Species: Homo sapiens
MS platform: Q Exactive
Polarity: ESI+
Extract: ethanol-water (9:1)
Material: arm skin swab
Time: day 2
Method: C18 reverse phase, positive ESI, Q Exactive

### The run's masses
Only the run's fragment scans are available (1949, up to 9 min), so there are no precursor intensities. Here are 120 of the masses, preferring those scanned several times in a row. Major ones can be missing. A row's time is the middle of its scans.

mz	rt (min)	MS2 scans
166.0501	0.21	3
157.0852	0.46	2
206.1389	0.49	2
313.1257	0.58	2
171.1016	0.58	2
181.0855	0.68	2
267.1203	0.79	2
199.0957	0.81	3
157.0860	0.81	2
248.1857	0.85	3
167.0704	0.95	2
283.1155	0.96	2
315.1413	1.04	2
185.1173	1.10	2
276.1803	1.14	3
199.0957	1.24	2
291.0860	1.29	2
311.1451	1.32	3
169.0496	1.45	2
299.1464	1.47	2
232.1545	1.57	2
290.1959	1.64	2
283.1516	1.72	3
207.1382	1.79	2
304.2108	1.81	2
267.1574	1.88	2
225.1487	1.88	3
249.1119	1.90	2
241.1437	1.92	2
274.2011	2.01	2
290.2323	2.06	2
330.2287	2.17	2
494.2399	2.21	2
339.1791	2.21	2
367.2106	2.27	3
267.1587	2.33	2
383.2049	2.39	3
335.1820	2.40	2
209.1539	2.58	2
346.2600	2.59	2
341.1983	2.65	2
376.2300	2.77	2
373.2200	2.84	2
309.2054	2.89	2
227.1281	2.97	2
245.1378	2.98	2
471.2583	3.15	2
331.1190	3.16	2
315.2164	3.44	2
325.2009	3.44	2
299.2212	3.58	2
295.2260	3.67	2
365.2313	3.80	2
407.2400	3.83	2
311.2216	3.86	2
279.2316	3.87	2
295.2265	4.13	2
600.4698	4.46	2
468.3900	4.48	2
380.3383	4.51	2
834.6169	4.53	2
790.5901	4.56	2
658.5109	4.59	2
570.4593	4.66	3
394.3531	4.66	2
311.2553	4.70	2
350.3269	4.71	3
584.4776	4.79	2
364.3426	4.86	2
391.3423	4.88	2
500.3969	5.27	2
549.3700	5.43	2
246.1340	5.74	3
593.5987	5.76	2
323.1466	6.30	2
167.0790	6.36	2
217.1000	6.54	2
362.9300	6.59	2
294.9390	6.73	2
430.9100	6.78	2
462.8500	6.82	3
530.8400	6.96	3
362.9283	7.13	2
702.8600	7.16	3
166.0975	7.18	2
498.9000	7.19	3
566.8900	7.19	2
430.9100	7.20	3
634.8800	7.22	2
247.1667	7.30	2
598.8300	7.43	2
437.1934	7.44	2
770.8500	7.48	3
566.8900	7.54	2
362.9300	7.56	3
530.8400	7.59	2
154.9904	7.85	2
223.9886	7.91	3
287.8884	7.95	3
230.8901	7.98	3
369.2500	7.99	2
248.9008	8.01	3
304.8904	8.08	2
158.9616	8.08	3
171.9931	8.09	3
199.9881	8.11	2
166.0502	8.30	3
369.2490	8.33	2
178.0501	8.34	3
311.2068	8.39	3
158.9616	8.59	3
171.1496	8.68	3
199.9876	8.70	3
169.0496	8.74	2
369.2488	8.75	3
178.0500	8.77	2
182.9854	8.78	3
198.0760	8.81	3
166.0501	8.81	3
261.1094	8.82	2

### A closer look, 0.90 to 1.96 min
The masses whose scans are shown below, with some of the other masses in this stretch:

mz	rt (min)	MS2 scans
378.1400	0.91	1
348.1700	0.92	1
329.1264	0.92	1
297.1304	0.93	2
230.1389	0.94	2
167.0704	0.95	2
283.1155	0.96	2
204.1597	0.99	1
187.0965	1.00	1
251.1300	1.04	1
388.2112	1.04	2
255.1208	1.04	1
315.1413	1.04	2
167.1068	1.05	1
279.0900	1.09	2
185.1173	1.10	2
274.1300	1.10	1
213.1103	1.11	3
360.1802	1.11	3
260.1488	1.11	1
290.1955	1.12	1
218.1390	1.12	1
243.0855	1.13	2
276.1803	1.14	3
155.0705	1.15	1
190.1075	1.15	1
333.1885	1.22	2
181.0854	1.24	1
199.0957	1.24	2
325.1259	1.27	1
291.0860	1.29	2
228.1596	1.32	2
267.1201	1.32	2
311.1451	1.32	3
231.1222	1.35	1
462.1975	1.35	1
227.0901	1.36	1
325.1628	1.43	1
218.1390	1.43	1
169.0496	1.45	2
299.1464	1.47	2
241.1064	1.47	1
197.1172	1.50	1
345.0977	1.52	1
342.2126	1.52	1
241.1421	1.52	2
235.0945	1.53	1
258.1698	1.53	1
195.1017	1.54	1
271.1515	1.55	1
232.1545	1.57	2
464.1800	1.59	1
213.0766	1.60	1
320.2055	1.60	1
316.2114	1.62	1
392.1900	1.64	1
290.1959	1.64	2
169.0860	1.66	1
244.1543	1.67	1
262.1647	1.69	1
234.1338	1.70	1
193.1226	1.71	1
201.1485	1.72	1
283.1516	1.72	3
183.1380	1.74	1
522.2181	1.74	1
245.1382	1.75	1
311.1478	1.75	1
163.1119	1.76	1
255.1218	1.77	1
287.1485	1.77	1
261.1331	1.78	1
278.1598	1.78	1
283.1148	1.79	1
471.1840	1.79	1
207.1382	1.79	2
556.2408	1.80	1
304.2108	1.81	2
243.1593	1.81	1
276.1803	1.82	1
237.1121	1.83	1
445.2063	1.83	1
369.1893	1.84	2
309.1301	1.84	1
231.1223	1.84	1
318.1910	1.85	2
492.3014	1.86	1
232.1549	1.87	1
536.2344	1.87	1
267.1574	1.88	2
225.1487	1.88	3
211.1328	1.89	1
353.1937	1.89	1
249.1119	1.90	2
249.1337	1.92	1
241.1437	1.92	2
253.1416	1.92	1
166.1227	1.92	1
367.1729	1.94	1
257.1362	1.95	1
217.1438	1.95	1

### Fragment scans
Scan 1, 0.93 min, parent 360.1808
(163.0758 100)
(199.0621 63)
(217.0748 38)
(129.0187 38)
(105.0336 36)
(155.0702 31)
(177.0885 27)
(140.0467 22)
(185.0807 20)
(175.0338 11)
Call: Tentative composition C20H26NO5+.
Possible structures for C20H22O5 [M+NH4]+ (probability): Di(propylene glycol) dibenzoate, CC(COCC(C)OC(=O)c1ccccc1)OC(=O)c1ccccc1, p=0.18; 2-(2-benzoyloxypropoxy)propyl benzoate, CC(COC(=O)c1ccccc1)OCC(C)OC(=O)c1ccccc1, p=0.03; none of these, p=0.79
Peak assignments: 105.0336: C7H5O+; 129.0187: C5H5O4+; 140.0467: C7H8O3+•; 155.0702: C8H11O3+; 163.0758: C10H11O2+ (loss of C10H15NO3); 185.0807: C9H13O4+ (loss of C11H13NO); 199.0621: C12H9NO2+•; 217.0748: C12H11NO3+•

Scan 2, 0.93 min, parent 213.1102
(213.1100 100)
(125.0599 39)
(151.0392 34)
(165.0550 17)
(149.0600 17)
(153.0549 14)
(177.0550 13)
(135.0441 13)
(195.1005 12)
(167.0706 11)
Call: Tentative composition C9H18NaO4+. This spectrum alone may not be enough to confirm it.

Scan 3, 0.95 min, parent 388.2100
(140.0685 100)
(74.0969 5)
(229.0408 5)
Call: Tentative composition C22H30NO5+. This scan alone may not settle the call. Some main peaks are unassigned, so the spectrum may be mixed.

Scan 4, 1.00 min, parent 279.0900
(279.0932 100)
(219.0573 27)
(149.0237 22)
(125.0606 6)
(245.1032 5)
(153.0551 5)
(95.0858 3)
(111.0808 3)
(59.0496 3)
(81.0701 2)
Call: Mass differences fit H2S to 245.1032. Small ions: 125.0606 C7H9O2+, 95.0858 C7H11+, 81.0701 C6H9+, 59.0496 C3H7O+. Formula: undetermined. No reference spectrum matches.

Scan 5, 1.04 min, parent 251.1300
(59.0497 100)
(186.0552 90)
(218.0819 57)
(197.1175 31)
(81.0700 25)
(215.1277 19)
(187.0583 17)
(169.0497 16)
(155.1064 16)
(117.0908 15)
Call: Small ions: 81.0700 C6H9+, 59.0497 C3H7O+. Formula: undetermined. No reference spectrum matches.

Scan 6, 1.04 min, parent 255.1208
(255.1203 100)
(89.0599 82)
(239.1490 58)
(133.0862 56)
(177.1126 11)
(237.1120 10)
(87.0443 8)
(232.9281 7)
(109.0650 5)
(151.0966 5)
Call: C11H20NaO5+; most likely C11H20O5 as [M+Na]+. No structure assigned. This scan alone may not settle the call.
Peak assignments: 87.0443: C4H7O2+ (loss of C7H13NaO3); 89.0599: C4H9O2+ (loss of C7H11NaO3); 109.0650: C7H9O+; 133.0862: C6H13O3+ (loss of C5H7NaO2); 151.0966: C6H15O4+ (loss of C5H5NaO); 177.1126: C8H17O4+ (loss of C3H3NaO); 255.1203: precursor

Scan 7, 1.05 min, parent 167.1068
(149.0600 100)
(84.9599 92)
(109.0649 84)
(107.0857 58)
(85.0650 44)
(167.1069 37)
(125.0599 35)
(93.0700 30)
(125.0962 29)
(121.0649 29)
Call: Ion formula C10H15O2+; adduct and structure open.
Peak assignments: 85.0650: C5H9O+ (loss of C5H6O); 93.0700: C7H9+ (loss of C3H6O2); 107.0857: C8H11+ (loss of C2H4O2); 109.0649: C7H9O+ (loss of C3H6O); 121.0649: C8H9O+ (loss of C2H6O); 125.0599: C7H9O2+ (loss of C3H6); 167.1069: precursor

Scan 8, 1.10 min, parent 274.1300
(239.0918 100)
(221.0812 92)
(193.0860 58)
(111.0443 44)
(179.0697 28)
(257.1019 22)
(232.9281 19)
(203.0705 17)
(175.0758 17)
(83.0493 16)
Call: C12H20NO6+; most likely C12H16O6 as [M+NH4]+. No structure assigned.
Peak assignments: 83.0493: C5H7O+ (loss of C7H13NO5); 111.0443: C6H7O2+ (loss of C6H13NO4); 175.0758: C11H11O2+; 179.0697: C10H11O3+; 193.0860: C11H13O3+; 203.0705: C12H11O3+; 221.0812: C12H13O4+ (loss of 2 H2O + NH3); 239.0918: C12H15O5+ (loss of H2O + NH3); 257.1019: C12H17O6+ (loss of NH3)

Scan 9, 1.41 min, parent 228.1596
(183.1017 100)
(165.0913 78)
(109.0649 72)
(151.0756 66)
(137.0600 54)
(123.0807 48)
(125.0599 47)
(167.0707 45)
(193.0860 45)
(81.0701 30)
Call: C12H22NO3+; most likely C12H18O3 as [M+NH4]+. No structure assigned.
Peak assignments: 81.0701: C6H9+ (loss of C6H13NO3); 109.0649: C7H9O+ (loss of C5H13NO2); 125.0599: C7H9O2+ (loss of C5H13NO); 151.0756: C9H11O2+; 165.0913: C10H13O2+; 183.1017: C10H15O3+ (loss of C2H7N)

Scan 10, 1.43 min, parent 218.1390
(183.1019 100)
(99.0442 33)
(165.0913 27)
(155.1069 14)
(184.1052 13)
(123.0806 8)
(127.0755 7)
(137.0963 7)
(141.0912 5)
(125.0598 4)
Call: C10H20NO4+; most likely C10H16O4 as [M+NH4]+. No structure assigned.
Possible structures for C10H16O4 [M+NH4]+ (probability): 6,9-dioxo-decanoic acid, CC(=O)CCC(=O)CCCCC(=O)O, p=0.18; none of these, p=0.82
Peak assignments: 99.0442: C5H7O2+ (loss of C5H13NO2); 125.0598: C7H9O2+; 127.0755: C7H11O2+ (loss of C3H9NO2); 137.0963: C9H13O+; 141.0912: C8H13O2+ (loss of C2H7NO2); 155.1069: C9H15O2+ (loss of CH5NO2); 165.0913: C10H13O2+ (loss of 2 H2O + NH3); 183.1019: C10H15O3+ (loss of H2O + NH3)

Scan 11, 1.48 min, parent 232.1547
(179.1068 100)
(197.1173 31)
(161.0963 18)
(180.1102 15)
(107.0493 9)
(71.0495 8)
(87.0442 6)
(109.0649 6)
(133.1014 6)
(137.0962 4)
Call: C11H22NO4+; most likely C11H18O4 as [M+NH4]+. No structure assigned.
Peak assignments: 71.0495: C4H7O+ (loss of C7H15NO3); 87.0442: C4H7O2+ (loss of C7H15NO2); 107.0493: C7H7O+; 109.0649: C7H9O+; 133.1014: C10H13+; 137.0962: C9H13O+; 161.0963: C11H13O+; 179.1068: C11H15O2+ (loss of 2 H2O + NH3); 197.1173: C11H17O3+ (loss of H2O + NH3)

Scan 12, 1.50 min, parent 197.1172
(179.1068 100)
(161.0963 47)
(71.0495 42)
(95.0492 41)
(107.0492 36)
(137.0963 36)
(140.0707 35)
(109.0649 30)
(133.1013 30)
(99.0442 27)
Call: Appears at about the same time as scan 11, and together they fit one molecule, C11H18O4, as [M+NH4]+ there and [M+H-H2O]+ here. The ion is then C11H17O3+.
Peak assignments: 71.0495: C4H7O+ (loss of C7H10O2); 95.0492: C6H7O+ (loss of C5H10O2); 99.0442: C5H7O2+ (loss of C6H10O); 107.0492: C7H7O+ (loss of C4H10O2); 109.0649: C7H9O+ (loss of C4H8O2); 133.1013: C10H13+ (loss of CH2O2 + H2O); 137.0963: C9H13O+ (loss of C2H4O2); 161.0963: C11H13O+ (loss of 2 H2O); 179.1068: C11H15O2+ (loss of H2O)

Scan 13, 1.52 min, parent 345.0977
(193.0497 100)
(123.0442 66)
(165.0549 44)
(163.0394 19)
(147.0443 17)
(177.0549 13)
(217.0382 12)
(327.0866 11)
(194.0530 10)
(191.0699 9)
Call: Ion formula C18H17O7+; adduct and structure open.
Peak assignments: 123.0442: C7H7O2+; 147.0443: C9H7O2+ (loss of C9H10O5); 163.0394: C9H7O3+ (loss of C9H10O4); 165.0549: C9H9O3+ (loss of C9H8O4); 177.0549: C10H9O3+ (loss of C8H8O4); 191.0699: C11H11O3+ (loss of C7H6O4); 193.0497: C10H9O4+ (loss of C8H8O3); 327.0866: C18H15O6+ (loss of H2O)

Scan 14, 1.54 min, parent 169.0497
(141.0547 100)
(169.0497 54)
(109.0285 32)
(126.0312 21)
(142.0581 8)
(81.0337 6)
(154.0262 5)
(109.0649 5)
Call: Ion formula C8H9O4+; adduct and structure open.
Peak assignments: 81.0337: C5H5O+ (loss of C3H4O3); 109.0285: C6H5O2+ (loss of C2H4O2); 126.0312: C6H6O3+•; 141.0547: C7H9O3+ (loss of CO); 169.0497: precursor

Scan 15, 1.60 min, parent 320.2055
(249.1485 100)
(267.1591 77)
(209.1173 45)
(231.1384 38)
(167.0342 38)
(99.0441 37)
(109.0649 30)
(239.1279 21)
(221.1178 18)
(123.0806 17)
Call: C15H30NO6+; most likely C15H26O6 as [M+NH4]+. No structure assigned.
Peak assignments: 99.0441: C5H7O2+; 109.0649: C7H9O+; 167.0342: C8H7O4+; 209.1173: C12H17O3+; 221.1178: C13H17O3+; 231.1384: C15H19O2+; 239.1279: C13H19O4+; 249.1485: C15H21O3+; 267.1591: C15H23O4+ (loss of 2 H2O + NH3)

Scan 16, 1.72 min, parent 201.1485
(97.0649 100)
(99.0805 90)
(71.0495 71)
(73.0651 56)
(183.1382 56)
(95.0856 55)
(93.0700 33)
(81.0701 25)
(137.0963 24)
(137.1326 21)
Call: C11H21O3+; most likely C11H20O3 as [M+H]+. No structure assigned.
Peak assignments: 71.0495: C4H7O+ (loss of C7H14O2); 73.0651: C4H9O+ (loss of C7H12O2); 81.0701: C6H9+ (loss of C5H12O3); 93.0700: C7H9+; 95.0856: C7H11+ (loss of C4H10O3); 97.0649: C6H9O+ (loss of C5H12O2); 99.0805: C6H11O+ (loss of C5H10O2); 137.0963: C9H13O+; 137.1326: C10H17+ (loss of CH2O2 + H2O); 183.1382: C11H19O2+ (loss of H2O)

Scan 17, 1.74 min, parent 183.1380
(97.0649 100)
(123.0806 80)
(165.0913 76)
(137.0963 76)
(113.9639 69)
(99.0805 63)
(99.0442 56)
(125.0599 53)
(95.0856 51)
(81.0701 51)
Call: Elutes with scan 16, and together they fit one molecule, C11H20O3, as [M+H]+ there and [M+H-H2O]+ here. That would make the ion C11H19O2+.
Peak assignments: 81.0701: C6H9+ (loss of C5H10O2); 95.0856: C7H11+ (loss of C4H8O2); 97.0649: C6H9O+ (loss of C5H10O); 99.0442: C5H7O2+ (loss of C6H12); 99.0805: C6H11O+ (loss of C5H8O); 125.0599: C7H9O2+ (loss of C4H10); 137.0963: C9H13O+ (loss of C2H6O)

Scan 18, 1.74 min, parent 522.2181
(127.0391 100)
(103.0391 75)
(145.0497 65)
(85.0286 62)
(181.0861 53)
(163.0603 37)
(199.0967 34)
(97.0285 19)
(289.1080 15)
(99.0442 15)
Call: C22H36NO13+; most likely C22H32O13 as [M+NH4]+. No structure assigned.
Peak assignments: 85.0286: C4H5O2+; 97.0285: C5H5O2+; 99.0442: C5H7O2+; 103.0391: C4H7O3+; 127.0391: C6H7O3+; 145.0497: C6H9O4+; 163.0603: C6H11O5+; 181.0861: C10H13O3+; 199.0967: C10H15O4+

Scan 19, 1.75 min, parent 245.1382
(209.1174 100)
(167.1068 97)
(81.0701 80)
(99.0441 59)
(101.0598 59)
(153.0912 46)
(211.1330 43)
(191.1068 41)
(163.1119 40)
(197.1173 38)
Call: Ion formula C12H21O5+; adduct and structure open.
Peak assignments: 81.0701: C6H9+ (loss of C6H12O5); 99.0441: C5H7O2+ (loss of C7H14O3); 101.0598: C5H9O2+ (loss of C7H12O3); 153.0912: C9H13O2+ (loss of C3H8O3); 163.1119: C11H15O+; 167.1068: C10H15O2+ (loss of C2H6O3); 191.1068: C12H15O2+ (loss of 3 H2O); 197.1173: C11H17O3+ (loss of CH4O2); 209.1174: C12H17O3+ (loss of 2 H2O)

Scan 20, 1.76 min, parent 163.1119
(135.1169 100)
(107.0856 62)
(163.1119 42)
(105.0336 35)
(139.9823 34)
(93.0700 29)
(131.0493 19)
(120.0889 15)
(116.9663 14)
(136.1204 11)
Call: Ion formula C11H15O+; adduct and structure open.
Peak assignments: 93.0700: C7H9+ (loss of C4H6O); 105.0336: C7H5O+ (loss of C4H10); 107.0856: C8H11+ (loss of C3H4O); 135.1169: C10H15+ (loss of CO); 163.1119: precursor

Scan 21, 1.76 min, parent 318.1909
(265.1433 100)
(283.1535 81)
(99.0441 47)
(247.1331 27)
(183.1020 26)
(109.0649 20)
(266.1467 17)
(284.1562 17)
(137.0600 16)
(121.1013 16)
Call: C15H28NO6+; most likely C15H24O6 as [M+NH4]+. No structure assigned.
Peak assignments: 99.0441: C5H7O2+; 109.0649: C7H9O+; 137.0600: C8H9O2+; 183.1020: C10H15O3+ (loss of C5H13NO3); 247.1331: C15H19O3+; 265.1433: C15H21O4+ (loss of 2 H2O + NH3); 283.1535: C15H23O5+ (loss of H2O + NH3)

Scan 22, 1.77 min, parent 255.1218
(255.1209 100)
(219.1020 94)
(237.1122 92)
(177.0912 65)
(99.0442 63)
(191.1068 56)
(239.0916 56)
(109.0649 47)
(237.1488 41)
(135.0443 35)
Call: Ion formula C13H19O5+; adduct and structure open.
Peak assignments: 99.0442: C5H7O2+ (loss of C8H12O3); 109.0649: C7H9O+ (loss of C6H10O4); 135.0443: C8H7O2+ (loss of C5H12O3); 177.0912: C11H13O2+ (loss of C2H6O3); 191.1068: C12H15O2+ (loss of CH2O2 + H2O); 219.1020: C13H15O3+ (loss of 2 H2O); 237.1122: C13H17O4+ (loss of H2O); 239.0916: C12H15O5+ (loss of CH4); 255.1209: precursor

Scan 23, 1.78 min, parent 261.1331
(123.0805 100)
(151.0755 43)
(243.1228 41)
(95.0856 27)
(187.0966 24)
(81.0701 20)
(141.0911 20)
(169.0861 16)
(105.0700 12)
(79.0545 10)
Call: C12H21O6+; most likely C12H20O6 as [M+H]+. No structure assigned.
Peak assignments: 79.0545: C6H7+ (loss of C6H14O6); 81.0701: C6H9+ (loss of C6H12O6); 95.0856: C7H11+ (loss of C5H10O6); 105.0700: C8H9+; 141.0911: C8H13O2+ (loss of C4H8O4); 151.0755: C9H11O2+; 169.0861: C9H13O3+ (loss of C3H8O3); 187.0966: C9H15O4+ (loss of C3H6O2); 243.1228: C12H19O5+ (loss of H2O)

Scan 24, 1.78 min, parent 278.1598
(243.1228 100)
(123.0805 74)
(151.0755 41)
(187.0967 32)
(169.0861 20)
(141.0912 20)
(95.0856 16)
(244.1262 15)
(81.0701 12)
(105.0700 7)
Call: Appears at about the same time as scan 23, and together they fit one molecule, C12H20O6, as [M+H]+ there and [M+NH4]+ here. That would make the ion C12H24NO6+.
Peak assignments: 81.0701: C6H9+ (loss of C6H15NO6); 95.0856: C7H11+ (loss of C5H13NO6); 105.0700: C8H9+; 141.0912: C8H13O2+ (loss of C4H11NO4); 151.0755: C9H11O2+; 169.0861: C9H13O3+; 187.0967: C9H15O4+ (loss of C3H9NO2); 243.1228: C12H19O5+ (loss of H2O + NH3)

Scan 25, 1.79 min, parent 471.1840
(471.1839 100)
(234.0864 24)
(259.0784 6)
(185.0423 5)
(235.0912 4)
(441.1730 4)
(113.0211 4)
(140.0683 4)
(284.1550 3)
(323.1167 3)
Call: C20H32NaO11+; most likely C20H32O11 as [M+Na]+. No structure assigned.
Possible structures for C20H32O11 [M+Na]+ (probability): COc1cc(CCCO)cc(OC)c1OC(CO)COC1OC(CO)C(O)C(O)C1O (in silico), p=0.19; COc1cc(OC(CO)COC2OC(CO)C(O)C(O)C2O)c(OC)cc1CCCO, p=0.13; none of these, p=0.68
Peak assignments: 113.0211: C3H6NaO3+; 185.0423: C6H10NaO5+; 234.0864: C11H15NaO4+•; 259.0784: C9H16NaO7+; 441.1730: C19H30NaO10+ (loss of CH2O); 471.1839: precursor

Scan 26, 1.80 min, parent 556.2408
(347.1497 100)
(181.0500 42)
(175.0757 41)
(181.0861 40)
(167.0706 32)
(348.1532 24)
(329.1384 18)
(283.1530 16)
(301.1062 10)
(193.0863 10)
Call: C26H38NO12+; most likely C26H34O12 as [M+NH4]+. No structure assigned. Likely class: 2-arylbenzofuran flavonoids.
Peak assignments: 167.0706: C9H11O3+; 175.0757: C11H11O2+; 181.0500: C9H9O4+; 181.0861: C10H13O3+; 193.0863: C11H13O3+; 283.1530: C15H23O5+; 301.1062: C17H17O5+; 329.1384: C19H21O5+; 347.1497: C19H23O6+

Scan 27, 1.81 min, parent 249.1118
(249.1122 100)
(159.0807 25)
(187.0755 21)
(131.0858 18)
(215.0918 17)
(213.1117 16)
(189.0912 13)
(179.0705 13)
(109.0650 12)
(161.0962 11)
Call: Ion formula C14H17O4+; adduct and structure open.
Peak assignments: 109.0650: C7H9O+ (loss of C7H8O3); 131.0858: C10H11+ (loss of C4H6O4); 159.0807: C11H11O+ (loss of C3H6O3); 161.0962: C11H13O+ (loss of C3H4O3); 179.0705: C10H11O3+ (loss of C4H6O); 187.0755: C12H11O2+ (loss of C2H6O2); 189.0912: C12H13O2+ (loss of C2H4O2); 249.1122: precursor

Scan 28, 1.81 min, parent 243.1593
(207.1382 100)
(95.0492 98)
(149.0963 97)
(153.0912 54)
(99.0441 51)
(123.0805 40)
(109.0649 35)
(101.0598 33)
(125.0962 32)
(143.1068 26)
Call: C13H23O4+; most likely C13H22O4 as [M+H]+. No structure assigned.
Peak assignments: 95.0492: C6H7O+ (loss of C7H16O3); 99.0441: C5H7O2+ (loss of C8H16O2); 101.0598: C5H9O2+ (loss of C8H14O2); 109.0649: C7H9O+ (loss of C6H14O3); 143.1068: C8H15O2+ (loss of C5H8O2); 149.0963: C10H13O+; 153.0912: C9H13O2+ (loss of C4H10O2); 207.1382: C13H19O2+ (loss of 2 H2O)

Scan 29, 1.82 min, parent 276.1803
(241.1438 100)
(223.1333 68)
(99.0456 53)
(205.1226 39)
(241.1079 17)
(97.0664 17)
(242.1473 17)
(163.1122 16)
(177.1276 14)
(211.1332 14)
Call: C13H26NO5+; most likely C13H22O5 as [M+NH4]+. No structure assigned.
Peak assignments: 163.1122: C11H15O+; 177.1276: C12H17O+; 205.1226: C13H17O2+; 211.1332: C12H19O3+; 223.1333: C13H19O3+ (loss of 2 H2O + NH3); 241.1438: C13H21O4+ (loss of H2O + NH3)

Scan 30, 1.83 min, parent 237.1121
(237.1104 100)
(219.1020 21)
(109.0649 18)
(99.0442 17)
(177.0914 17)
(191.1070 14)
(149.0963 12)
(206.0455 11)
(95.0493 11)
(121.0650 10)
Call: Ion formula C13H17O4+; adduct and structure open.
Peak assignments: 95.0493: C6H7O+ (loss of C7H10O3); 99.0442: C5H7O2+ (loss of C8H10O2); 109.0649: C7H9O+ (loss of C6H8O3); 121.0650: C8H9O+ (loss of C5H8O3); 149.0963: C10H13O+ (loss of C3H4O3); 177.0914: C11H13O2+ (loss of C2H4O2); 191.1070: C12H15O2+ (loss of CH2O2); 219.1020: C13H15O3+ (loss of H2O); 237.1104: precursor

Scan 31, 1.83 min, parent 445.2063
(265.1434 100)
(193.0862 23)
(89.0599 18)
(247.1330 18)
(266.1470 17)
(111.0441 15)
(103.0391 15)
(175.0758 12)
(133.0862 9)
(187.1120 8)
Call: C21H32O10, [M+H]+: CC(C=CC1(O)C2(C)COC1(C)CC(OC1OC(CO)C(O)C(O)C1O)C2)=CC(=O)O or an isomer (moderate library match).
Peak assignments: 111.0441: C6H7O2+; 175.0758: C11H11O2+; 187.1120: C13H15O+; 193.0862: C11H13O3+; 247.1330: C15H19O3+ (loss of C6H14O7); 265.1434: C15H21O4+ (loss of C6H12O6)

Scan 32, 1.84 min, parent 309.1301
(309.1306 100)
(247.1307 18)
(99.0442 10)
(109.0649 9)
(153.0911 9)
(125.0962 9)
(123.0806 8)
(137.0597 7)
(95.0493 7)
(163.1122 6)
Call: C14H22NaO6+; most likely C14H22O6 as [M+Na]+. No structure assigned.
Peak assignments: 95.0493: C6H7O+; 99.0442: C5H7O2+; 109.0649: C7H9O+; 137.0597: C8H9O2+ (loss of C6H13NaO4); 153.0911: C9H13O2+ (loss of C5H9NaO4); 163.1122: C11H15O+ (loss of C3H7NaO5); 247.1307: C13H20NaO3+ (loss of CH2O3); 309.1306: precursor

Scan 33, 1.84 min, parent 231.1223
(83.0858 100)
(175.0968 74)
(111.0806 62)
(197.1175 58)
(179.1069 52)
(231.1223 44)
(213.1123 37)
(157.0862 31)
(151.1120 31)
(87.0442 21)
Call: C11H19O5+; most likely C11H18O5 as [M+H]+. No structure assigned.
Possible structures for C11H18O5 [M+H]+ (probability): 8-(oxiran-2-ylmethoxy)-8-oxooctanoic acid, O=C(O)CCCCCCC(=O)OCC1CO1, p=0.12; none of these, p=0.88
Peak assignments: 83.0858: C6H11+ (loss of C5H8O5); 87.0442: C4H7O2+ (loss of C7H12O3); 111.0806: C7H11O+ (loss of C4H8O4); 151.1120: C10H15O+ (loss of CH4O4); 157.0862: C8H13O3+ (loss of C3H6O2); 175.0968: C8H15O4+ (loss of C3H4O); 213.1123: C11H17O4+ (loss of H2O); 231.1223: precursor

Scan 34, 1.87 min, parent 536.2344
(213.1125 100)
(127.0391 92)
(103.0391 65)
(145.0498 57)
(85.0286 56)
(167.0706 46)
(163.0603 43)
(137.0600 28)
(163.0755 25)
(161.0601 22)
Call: C23H38NO13+; most likely C23H34O13 as [M+NH4]+. No structure assigned.
Peak assignments: 85.0286: C4H5O2+; 103.0391: C4H7O3+; 127.0391: C6H7O3+; 137.0600: C8H9O2+; 145.0498: C6H9O4+; 161.0601: C10H9O2+; 163.0603: C6H11O5+; 163.0755: C10H11O2+; 167.0706: C9H11O3+; 213.1125: C11H17O4+

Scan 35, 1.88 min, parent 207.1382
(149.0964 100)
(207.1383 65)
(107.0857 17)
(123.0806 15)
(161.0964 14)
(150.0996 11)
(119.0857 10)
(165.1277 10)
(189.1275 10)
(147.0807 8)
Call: Appears at about the same time as scan 28, and together they fit one molecule, C13H22O4, as [M+H]+ there and [M+H-2H2O]+ here. So this ion is probably C13H19O2+.
Peak assignments: 107.0857: C8H11+ (loss of C5H8O2); 119.0857: C9H11+ (loss of C4H8O2); 147.0807: C10H11O+ (loss of C3H8O); 149.0964: C10H13O+ (loss of C3H6O); 161.0964: C11H13O+ (loss of C2H6O); 165.1277: C11H17O+ (loss of C2H2O); 189.1275: C13H17O+ (loss of H2O); 207.1383: precursor

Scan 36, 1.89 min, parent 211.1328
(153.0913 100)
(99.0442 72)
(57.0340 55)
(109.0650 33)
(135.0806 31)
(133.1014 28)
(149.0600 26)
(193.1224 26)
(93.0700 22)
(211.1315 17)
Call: Ion formula C12H19O3+; adduct and structure open.
Peak assignments: 57.0340: C3H5O+ (loss of C9H14O2); 93.0700: C7H9+ (loss of C5H10O3); 99.0442: C5H7O2+ (loss of C7H12O); 109.0650: C7H9O+ (loss of C5H10O2); 133.1014: C10H13+ (loss of C2H6O3); 149.0600: C9H9O2+; 153.0913: C9H13O2+ (loss of C3H6O); 193.1224: C12H17O2+ (loss of H2O); 211.1315: precursor

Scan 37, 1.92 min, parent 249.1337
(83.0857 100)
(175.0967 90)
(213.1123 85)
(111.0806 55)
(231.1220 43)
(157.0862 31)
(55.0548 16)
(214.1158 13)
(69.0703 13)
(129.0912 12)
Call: A weak lead: MG 8:1;O2, C11H20O6, [M+H]+.
Peak assignments: 55.0548: C4H7+ (loss of C7H14O6); 69.0703: C5H9+ (loss of C6H12O6); 83.0857: C6H11+ (loss of C5H10O6); 111.0806: C7H11O+ (loss of C4H10O5); 129.0912: C7H13O2+ (loss of C4H8O4); 157.0862: C8H13O3+ (loss of C3H8O3); 175.0967: C8H15O4+ (loss of C3H6O2); 213.1123: C11H17O4+ (loss of 2 H2O); 231.1220: C11H19O5+ (loss of H2O)

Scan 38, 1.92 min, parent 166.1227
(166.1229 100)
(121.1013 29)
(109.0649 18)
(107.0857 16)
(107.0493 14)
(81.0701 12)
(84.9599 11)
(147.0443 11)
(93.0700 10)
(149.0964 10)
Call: Ion formula C10H16NO+; adduct and structure open.
Peak assignments: 81.0701: C6H9+ (loss of C4H7NO); 93.0700: C7H9+ (loss of C3H7NO); 107.0493: C7H7O+ (loss of C3H9N); 107.0857: C8H11+ (loss of C2H5NO); 109.0649: C7H9O+ (loss of C3H7N); 149.0964: C10H13O+ (loss of NH3); 166.1229: precursor

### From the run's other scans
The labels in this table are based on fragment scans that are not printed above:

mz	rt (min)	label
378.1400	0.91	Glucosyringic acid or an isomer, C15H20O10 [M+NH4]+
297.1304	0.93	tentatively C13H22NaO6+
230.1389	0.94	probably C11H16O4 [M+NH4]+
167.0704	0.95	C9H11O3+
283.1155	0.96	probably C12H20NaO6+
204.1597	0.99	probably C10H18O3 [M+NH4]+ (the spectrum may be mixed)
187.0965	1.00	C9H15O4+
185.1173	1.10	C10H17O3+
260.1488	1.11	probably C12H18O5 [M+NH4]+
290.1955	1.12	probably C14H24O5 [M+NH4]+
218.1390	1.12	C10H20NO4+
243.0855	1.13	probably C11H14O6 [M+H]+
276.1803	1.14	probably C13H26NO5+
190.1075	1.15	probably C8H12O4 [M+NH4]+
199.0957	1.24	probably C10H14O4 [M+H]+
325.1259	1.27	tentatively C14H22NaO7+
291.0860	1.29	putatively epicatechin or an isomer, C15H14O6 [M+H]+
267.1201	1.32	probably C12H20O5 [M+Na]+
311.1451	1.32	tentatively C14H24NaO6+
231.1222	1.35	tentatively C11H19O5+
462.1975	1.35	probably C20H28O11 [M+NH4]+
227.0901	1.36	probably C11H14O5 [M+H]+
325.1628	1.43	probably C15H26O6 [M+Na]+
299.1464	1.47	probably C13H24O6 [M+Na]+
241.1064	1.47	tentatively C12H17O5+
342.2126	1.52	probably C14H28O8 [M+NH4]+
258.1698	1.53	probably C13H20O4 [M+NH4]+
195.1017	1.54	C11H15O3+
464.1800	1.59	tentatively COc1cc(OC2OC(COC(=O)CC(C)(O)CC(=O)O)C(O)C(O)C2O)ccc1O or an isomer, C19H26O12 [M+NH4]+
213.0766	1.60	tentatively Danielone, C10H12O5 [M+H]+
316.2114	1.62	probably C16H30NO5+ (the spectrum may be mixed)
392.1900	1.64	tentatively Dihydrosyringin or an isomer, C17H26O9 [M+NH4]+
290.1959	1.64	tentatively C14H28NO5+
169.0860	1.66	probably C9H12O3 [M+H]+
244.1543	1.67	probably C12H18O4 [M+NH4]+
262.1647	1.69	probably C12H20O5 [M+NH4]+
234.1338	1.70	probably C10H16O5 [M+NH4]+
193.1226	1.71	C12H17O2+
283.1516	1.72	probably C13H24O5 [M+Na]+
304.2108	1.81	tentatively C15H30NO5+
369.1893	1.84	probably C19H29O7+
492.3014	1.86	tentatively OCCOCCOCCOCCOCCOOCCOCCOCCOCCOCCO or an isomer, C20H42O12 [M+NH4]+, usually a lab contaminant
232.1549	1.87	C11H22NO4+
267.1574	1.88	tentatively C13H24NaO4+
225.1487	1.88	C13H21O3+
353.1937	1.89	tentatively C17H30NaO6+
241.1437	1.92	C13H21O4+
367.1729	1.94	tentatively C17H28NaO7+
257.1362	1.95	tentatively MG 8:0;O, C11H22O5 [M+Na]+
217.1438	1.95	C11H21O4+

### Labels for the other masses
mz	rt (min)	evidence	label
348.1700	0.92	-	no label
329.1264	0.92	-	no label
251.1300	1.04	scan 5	no label
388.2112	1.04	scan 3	tentatively C22H30NO5+ (the spectrum may be mixed)
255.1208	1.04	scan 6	probably C11H20O5 [M+Na]+
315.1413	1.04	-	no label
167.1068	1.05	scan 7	C10H15O2+
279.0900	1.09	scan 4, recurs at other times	no label (perhaps background, or a peak's tail)
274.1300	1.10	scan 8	probably C12H16O6 [M+NH4]+
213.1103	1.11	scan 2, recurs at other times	tentatively C9H18NaO4+ (perhaps background, or a peak's tail)
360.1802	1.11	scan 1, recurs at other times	tentatively C20H26NO5+ (perhaps background, or a peak's tail)
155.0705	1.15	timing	probably [M+H-H2O]+ of the molecule that gives 190.1075 (C8H12O4)
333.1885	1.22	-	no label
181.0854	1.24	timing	probably [M+H-H2O]+ of the molecule that gives 199.0957 (C10H14O4)
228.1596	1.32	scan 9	probably C12H18O3 [M+NH4]+
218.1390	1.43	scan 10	probably C10H16O4 [M+NH4]+
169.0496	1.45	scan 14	C8H9O4+
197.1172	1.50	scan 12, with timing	probably [M+H-H2O]+ of the molecule that gives 232.1545 (C11H18O4)
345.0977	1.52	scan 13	C18H17O7+
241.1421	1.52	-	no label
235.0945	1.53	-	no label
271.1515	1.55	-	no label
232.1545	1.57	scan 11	probably C11H18O4 [M+NH4]+
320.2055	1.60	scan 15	probably C15H26O6 [M+NH4]+
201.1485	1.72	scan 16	probably C11H20O3 [M+H]+
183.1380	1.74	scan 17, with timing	probably [M+H-H2O]+ of the molecule that gives 201.1485 (C11H20O3)
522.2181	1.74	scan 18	probably C22H32O13 [M+NH4]+
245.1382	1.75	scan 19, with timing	probably [M+H]+ of the molecule that gives 262.1647 (C12H20O5)
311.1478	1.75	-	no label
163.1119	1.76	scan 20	C11H15O+
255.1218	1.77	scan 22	C13H19O5+
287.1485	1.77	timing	probably [M+H]+ of the molecule that gives 309.1301 (C14H22O6)
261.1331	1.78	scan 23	probably C12H20O6 [M+H]+
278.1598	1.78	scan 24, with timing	probably [M+NH4]+ of the molecule that gives 261.1331 (C12H20O6)
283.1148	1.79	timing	probably [M+Na]+ of the molecule that gives 261.1331 (C12H20O6)
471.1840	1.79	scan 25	probably C20H32O11 [M+Na]+
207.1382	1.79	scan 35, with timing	probably [M+H-2H2O]+ of the molecule that gives 243.1593 (C13H22O4)
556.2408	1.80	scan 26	probably C26H34O12 [M+NH4]+
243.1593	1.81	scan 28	probably C13H22O4 [M+H]+
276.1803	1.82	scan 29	probably C13H22O5 [M+NH4]+
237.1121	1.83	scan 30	C13H17O4+
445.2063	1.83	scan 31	tentatively CC(C=CC1(O)C2(C)COC1(C)CC(OC1OC(CO)C(O)C(O)C1O)C2)=CC(=O)O or an isomer, C21H32O10 [M+H]+
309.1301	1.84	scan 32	probably C14H22O6 [M+Na]+
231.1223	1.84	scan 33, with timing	probably [M+H-H2O]+ of the molecule that gives 249.1337 (tentatively MG 8:1;O2)
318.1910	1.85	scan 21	probably C15H24O6 [M+NH4]+
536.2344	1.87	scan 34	probably C23H34O13 [M+NH4]+
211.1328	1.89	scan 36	C12H19O3+
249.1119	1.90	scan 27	C14H17O4+
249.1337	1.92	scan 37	tentatively MG 8:1;O2, C11H20O6 [M+H]+
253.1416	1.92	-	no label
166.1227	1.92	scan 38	C10H16NO+

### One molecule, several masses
- At 1.15 min, 2 masses probably come from one molecule, C8H12O4: 190.1075 [M+NH4]+ and 155.0705 [M+H-H2O]+.
- At 1.24 min, 2 masses probably come from one molecule, C10H14O4: 199.0957 [M+H]+ and 181.0854 [M+H-H2O]+.
- At 1.57 min, 2 masses probably come from one molecule, C11H18O4: 232.1545 [M+NH4]+ and 197.1172 [M+H-H2O]+.
- At 1.69 min, 2 masses probably come from one molecule, C12H20O5: 262.1647 [M+NH4]+ and 245.1382 [M+H]+.
- At 1.72 min, 2 masses probably come from one molecule, C11H20O3: 201.1485 [M+H]+ and 183.1380 [M+H-H2O]+.
- At 1.78 min, 3 masses probably come from one molecule, C12H20O6: 261.1331 [M+H]+, 283.1148 [M+Na]+ and 278.1598 [M+NH4]+.
- At 1.81 min, 2 masses probably come from one molecule, C13H22O4: 243.1593 [M+H]+ and 207.1382 [M+H-2H2O]+.
- At 1.84 min, 2 masses probably come from one molecule, C14H22O6: 309.1301 [M+Na]+ and 287.1485 [M+H]+.
- At 1.92 min, 2 masses probably come from one molecule, tentatively MG 8:1;O2 (C11H20O6): 249.1337 [M+H]+ and 231.1223 [M+H-H2O]+.